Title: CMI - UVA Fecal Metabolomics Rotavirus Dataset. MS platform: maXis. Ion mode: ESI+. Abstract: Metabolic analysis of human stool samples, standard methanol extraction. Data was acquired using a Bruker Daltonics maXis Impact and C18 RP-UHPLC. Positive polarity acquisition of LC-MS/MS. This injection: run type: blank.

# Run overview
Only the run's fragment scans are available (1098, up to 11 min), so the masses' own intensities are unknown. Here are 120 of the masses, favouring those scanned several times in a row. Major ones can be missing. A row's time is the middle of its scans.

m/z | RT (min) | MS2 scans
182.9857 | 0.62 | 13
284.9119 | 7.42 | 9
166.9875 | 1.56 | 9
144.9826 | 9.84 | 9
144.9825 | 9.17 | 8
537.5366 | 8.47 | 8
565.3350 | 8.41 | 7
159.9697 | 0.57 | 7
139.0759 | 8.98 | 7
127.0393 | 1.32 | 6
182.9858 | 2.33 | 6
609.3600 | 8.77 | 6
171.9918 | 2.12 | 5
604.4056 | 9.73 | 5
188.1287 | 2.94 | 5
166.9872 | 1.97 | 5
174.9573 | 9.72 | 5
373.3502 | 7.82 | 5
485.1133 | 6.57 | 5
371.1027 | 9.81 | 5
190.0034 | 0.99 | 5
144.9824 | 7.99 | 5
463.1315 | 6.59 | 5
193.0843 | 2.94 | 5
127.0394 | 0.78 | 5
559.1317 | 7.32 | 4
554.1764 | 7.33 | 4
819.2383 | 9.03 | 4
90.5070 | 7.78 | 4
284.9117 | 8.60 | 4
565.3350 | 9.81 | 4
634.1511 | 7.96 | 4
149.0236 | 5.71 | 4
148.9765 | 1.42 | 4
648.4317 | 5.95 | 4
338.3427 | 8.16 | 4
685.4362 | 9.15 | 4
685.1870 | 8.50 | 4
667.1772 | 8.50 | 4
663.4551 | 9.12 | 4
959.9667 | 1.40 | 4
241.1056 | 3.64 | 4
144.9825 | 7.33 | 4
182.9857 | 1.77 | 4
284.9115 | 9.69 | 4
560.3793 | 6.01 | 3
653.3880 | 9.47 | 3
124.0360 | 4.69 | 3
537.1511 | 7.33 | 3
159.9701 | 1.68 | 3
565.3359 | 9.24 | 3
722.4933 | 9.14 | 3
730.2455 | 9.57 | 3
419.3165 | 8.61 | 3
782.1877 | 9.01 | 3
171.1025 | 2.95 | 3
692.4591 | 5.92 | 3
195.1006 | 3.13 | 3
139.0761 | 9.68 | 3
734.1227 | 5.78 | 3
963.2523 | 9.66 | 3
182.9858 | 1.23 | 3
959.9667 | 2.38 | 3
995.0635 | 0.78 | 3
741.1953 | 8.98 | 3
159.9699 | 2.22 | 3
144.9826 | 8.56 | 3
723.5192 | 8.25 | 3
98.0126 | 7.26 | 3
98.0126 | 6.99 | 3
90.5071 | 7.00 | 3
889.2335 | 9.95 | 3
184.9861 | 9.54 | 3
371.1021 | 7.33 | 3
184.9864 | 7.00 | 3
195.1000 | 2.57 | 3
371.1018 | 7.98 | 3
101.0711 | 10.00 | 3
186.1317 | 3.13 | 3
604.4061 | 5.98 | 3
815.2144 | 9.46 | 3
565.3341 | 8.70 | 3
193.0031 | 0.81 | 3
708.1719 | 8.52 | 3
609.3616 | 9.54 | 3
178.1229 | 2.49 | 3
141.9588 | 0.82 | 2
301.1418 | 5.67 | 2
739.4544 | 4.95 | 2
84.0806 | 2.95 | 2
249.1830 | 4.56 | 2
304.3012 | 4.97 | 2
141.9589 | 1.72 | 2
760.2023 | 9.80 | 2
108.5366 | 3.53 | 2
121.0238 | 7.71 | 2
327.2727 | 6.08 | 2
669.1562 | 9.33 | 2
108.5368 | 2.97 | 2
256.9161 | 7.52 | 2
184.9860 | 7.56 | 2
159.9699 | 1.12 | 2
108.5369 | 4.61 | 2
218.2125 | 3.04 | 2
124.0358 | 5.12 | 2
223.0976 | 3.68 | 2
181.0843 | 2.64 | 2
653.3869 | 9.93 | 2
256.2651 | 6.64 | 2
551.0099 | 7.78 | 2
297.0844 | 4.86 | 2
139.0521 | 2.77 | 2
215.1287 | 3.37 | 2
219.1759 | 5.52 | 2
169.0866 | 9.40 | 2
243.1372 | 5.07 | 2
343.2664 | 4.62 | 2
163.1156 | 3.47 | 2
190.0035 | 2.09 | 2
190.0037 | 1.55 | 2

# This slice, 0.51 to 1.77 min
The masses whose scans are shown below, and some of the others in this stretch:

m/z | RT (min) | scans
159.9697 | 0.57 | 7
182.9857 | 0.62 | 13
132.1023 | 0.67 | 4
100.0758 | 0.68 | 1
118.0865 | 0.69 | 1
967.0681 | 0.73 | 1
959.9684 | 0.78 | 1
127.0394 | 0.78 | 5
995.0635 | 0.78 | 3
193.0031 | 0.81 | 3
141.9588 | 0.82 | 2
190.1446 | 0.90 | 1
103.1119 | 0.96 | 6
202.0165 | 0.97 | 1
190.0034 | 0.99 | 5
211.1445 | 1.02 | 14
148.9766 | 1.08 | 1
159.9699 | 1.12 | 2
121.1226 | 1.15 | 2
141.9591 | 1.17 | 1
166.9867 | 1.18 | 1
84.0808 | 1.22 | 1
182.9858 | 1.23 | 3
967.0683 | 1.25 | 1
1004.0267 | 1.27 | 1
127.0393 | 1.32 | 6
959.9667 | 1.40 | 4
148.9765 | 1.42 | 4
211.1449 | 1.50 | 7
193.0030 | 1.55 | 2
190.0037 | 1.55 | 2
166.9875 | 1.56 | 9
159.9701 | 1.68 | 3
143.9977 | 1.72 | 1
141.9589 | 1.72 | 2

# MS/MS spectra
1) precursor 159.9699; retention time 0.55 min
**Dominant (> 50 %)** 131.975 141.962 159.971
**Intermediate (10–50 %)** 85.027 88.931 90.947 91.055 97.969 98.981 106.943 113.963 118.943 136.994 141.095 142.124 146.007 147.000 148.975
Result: Ion formula probably C4H2NO4S+. A better scan would help confirm this.

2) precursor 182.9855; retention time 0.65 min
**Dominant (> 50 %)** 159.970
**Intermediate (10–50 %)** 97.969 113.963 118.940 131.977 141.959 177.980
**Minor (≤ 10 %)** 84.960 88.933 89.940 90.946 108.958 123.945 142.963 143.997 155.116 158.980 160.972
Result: Reads as inorganic or metal-containing ion. Estimated probability 0.80.

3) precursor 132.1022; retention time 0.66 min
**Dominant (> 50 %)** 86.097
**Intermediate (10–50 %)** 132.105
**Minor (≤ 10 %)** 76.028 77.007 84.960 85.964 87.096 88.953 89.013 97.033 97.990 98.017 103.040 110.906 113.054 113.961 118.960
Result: Ion C6H14NO2+, likely [M+H]+ of C6H13NO2; structure open. Estimated probability 0.84.
Structure candidates for C6H13NO2 [M+H]+, most likely first:
  11% Leucine, CC(C)CC(N)C(=O)O
  5% Isoleucine, CCC(C)C(N)C(=O)O
  84% other
Assigned peaks:
  m/z 86.097 C5H12N+ loss of CH2O2

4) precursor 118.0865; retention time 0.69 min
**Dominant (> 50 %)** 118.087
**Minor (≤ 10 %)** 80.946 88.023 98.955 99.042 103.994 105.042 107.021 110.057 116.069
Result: Ion formula probably C5H12NO2+.

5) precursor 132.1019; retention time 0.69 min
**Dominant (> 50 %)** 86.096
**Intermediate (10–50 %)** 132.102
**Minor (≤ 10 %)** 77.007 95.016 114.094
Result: Ion C6H14NO2+, likely [M+H]+ of C6H13NO2; structure open. Estimated probability 0.92.
Structure candidates for C6H13NO2 [M+H]+, most likely first:
  18% Isoleucine, CCC(C)C(N)C(=O)O
  5% Leucine, CC(C)CC(N)C(=O)O
  77% other
Assigned peaks:
  m/z 86.096 C5H12N+ loss of CH2O2
  m/z 132.102 C6H14NO2+ precursor

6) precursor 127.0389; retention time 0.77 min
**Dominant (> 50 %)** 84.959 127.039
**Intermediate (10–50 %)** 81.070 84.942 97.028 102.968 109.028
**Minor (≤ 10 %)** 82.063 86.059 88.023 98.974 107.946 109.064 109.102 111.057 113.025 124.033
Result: Ion formula probably C6H7O3+. A better scan would help confirm this.

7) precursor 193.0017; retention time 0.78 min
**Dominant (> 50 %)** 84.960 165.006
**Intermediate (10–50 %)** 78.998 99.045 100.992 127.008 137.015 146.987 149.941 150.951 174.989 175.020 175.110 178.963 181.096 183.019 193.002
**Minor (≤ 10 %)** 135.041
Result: Precursor loses CO to 165.006.

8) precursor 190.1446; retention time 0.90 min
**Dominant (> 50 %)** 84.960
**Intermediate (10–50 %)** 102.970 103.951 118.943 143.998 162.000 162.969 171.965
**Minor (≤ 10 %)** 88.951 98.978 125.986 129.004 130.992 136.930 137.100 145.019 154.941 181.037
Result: Ion formula probably C9H20NO3+. Some main peaks are unassigned, so the spectrum may be mixed.

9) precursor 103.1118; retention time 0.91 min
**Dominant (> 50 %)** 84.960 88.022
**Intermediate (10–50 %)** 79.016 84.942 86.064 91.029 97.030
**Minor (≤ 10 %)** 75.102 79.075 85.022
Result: Ion C6H15O+, likely [M+H]+ of C6H14O; structure open. Some main peaks are unassigned, so the spectrum may be mixed.

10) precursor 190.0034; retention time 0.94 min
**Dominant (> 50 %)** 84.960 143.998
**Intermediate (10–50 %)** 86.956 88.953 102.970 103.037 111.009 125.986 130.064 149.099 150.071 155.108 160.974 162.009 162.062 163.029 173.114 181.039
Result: Precursor loses CO to 162.009, CH2O2 to 143.998.

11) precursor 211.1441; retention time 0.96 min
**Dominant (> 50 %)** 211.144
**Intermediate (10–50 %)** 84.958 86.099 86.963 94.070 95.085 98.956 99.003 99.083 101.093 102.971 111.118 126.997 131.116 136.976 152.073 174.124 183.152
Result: Ion formula probably C11H19N2O2+. A better scan would help confirm this. Some main peaks are unassigned, so the spectrum may be mixed.

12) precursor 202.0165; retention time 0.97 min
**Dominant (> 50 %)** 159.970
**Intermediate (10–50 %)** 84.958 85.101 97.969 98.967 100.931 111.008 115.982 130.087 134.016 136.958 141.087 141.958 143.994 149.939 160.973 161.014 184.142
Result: Precursor loses C3H6 to 159.970. Small ions: 111.008 C5H3O3+.

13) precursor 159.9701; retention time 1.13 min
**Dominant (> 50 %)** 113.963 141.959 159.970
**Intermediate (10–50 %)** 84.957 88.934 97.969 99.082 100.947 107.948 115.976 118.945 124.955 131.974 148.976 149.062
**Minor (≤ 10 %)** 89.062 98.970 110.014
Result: Ion formula probably C4H2NO4S+. A better scan would help confirm this.

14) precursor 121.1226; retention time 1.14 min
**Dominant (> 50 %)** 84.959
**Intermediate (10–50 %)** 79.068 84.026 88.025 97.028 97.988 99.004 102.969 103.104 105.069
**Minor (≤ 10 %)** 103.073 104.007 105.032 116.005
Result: The ion is C6H17O2+. Another ion of the same compound would help confirm this. Some main peaks are unassigned, so the spectrum may be mixed.

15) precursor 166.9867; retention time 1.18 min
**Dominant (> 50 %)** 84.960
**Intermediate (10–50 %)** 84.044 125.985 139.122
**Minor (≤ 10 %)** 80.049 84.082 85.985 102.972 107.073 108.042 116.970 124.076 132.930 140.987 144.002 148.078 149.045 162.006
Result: Reads as inorganic or metal-containing ion. A better scan would help confirm this. Estimated probability 0.74.

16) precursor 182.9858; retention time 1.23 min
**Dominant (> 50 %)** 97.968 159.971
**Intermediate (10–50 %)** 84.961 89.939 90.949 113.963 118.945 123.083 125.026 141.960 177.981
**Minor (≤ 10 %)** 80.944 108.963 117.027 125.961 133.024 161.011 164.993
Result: Reads as inorganic or metal-containing ion. Estimated probability 0.65.

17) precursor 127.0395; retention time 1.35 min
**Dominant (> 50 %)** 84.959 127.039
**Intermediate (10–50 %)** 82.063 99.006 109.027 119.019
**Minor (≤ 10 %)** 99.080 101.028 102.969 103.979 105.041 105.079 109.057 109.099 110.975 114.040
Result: Ion formula probably C6H7O3+. A better scan would help confirm this.

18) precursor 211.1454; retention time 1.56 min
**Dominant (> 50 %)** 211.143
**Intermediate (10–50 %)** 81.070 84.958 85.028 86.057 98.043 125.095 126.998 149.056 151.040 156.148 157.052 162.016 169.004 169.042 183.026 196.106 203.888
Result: Ion formula probably C11H19N2O2+. A better scan would help confirm this. Some main peaks are unassigned, so the spectrum may be mixed.

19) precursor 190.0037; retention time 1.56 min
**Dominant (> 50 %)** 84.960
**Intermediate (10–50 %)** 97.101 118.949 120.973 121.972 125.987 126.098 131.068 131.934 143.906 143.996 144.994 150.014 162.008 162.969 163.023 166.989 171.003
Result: Precursor loses CO to 162.008, CH2O2 + H2O to 125.987.

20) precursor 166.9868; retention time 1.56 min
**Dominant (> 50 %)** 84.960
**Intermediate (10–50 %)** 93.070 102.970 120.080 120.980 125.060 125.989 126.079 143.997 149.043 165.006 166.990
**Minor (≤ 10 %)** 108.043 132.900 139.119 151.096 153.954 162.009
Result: Reads as inorganic or metal-containing ion. Estimated probability 0.80.

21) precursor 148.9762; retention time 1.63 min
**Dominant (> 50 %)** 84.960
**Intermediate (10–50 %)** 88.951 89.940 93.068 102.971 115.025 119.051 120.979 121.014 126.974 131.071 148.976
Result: Reads as inorganic or metal-containing ion. Estimated probability 0.65.

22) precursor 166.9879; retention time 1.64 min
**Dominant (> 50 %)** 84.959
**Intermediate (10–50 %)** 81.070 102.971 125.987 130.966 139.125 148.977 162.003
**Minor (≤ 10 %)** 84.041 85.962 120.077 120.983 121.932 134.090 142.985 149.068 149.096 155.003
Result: Reads as inorganic or metal-containing ion. Estimated probability 0.80.

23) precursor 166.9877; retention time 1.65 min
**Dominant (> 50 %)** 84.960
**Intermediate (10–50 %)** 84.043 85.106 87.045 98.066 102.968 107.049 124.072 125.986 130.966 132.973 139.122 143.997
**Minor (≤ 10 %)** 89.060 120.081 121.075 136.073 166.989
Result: Reads as inorganic or metal-containing ion. A better scan would help confirm this. Estimated probability 0.78.

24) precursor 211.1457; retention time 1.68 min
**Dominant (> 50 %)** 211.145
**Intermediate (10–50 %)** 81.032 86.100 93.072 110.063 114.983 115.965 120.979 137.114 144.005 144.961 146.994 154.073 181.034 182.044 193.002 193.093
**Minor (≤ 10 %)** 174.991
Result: Ion formula probably C11H19N2O2+. A better scan would help confirm this. Some main peaks are unassigned, so the spectrum may be mixed.

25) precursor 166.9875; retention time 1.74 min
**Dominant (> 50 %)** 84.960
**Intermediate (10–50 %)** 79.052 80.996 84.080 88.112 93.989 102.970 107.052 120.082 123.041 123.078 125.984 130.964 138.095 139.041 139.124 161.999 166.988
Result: Reads as inorganic or metal-containing ion. A better scan would help confirm this. Estimated probability 0.78.

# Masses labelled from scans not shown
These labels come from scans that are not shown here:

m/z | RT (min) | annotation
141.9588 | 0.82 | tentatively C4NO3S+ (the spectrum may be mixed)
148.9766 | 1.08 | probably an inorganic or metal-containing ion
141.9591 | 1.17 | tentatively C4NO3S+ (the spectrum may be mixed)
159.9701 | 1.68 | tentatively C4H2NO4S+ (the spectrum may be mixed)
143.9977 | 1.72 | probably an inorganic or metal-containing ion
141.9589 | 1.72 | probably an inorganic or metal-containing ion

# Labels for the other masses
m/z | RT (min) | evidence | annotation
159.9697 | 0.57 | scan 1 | tentatively C4H2NO4S+
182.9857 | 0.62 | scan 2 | probably an inorganic or metal-containing ion
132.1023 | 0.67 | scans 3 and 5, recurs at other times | probably C6H13NO2 [M+H]+ (perhaps background, or a peak's tail)
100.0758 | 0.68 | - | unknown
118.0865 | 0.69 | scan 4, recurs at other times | tentatively C5H12NO2+ (perhaps background, or a peak's tail)
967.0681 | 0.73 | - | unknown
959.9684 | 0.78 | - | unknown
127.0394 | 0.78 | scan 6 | tentatively C6H7O3+
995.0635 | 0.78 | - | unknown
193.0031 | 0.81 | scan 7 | unknown
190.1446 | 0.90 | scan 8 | tentatively C9H20NO3+ (the spectrum may be mixed)
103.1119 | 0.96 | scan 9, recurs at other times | probably C6H14O [M+H]+ (the spectrum may be mixed) (perhaps background, or a peak's tail)
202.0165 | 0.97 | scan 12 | unknown
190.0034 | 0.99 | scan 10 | unknown
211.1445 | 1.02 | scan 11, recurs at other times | tentatively C11H19N2O2+ (the spectrum may be mixed) (perhaps background, or a peak's tail)
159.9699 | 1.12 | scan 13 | tentatively C4H2NO4S+
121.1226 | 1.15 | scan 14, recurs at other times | probably C6H17O2+ (the spectrum may be mixed) (perhaps background, or a peak's tail)
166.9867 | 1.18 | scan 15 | probably an inorganic or metal-containing ion
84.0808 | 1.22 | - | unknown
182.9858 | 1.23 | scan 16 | probably an inorganic or metal-containing ion
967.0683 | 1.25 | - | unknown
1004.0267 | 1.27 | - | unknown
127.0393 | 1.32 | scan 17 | tentatively C6H7O3+
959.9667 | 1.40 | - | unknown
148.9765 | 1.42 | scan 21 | probably an inorganic or metal-containing ion
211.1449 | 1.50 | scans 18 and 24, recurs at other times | tentatively C11H19N2O2+ (the spectrum may be mixed) (perhaps background, or a peak's tail)
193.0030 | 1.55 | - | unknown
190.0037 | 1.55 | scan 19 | unknown
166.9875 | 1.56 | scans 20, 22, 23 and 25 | probably an inorganic or metal-containing ion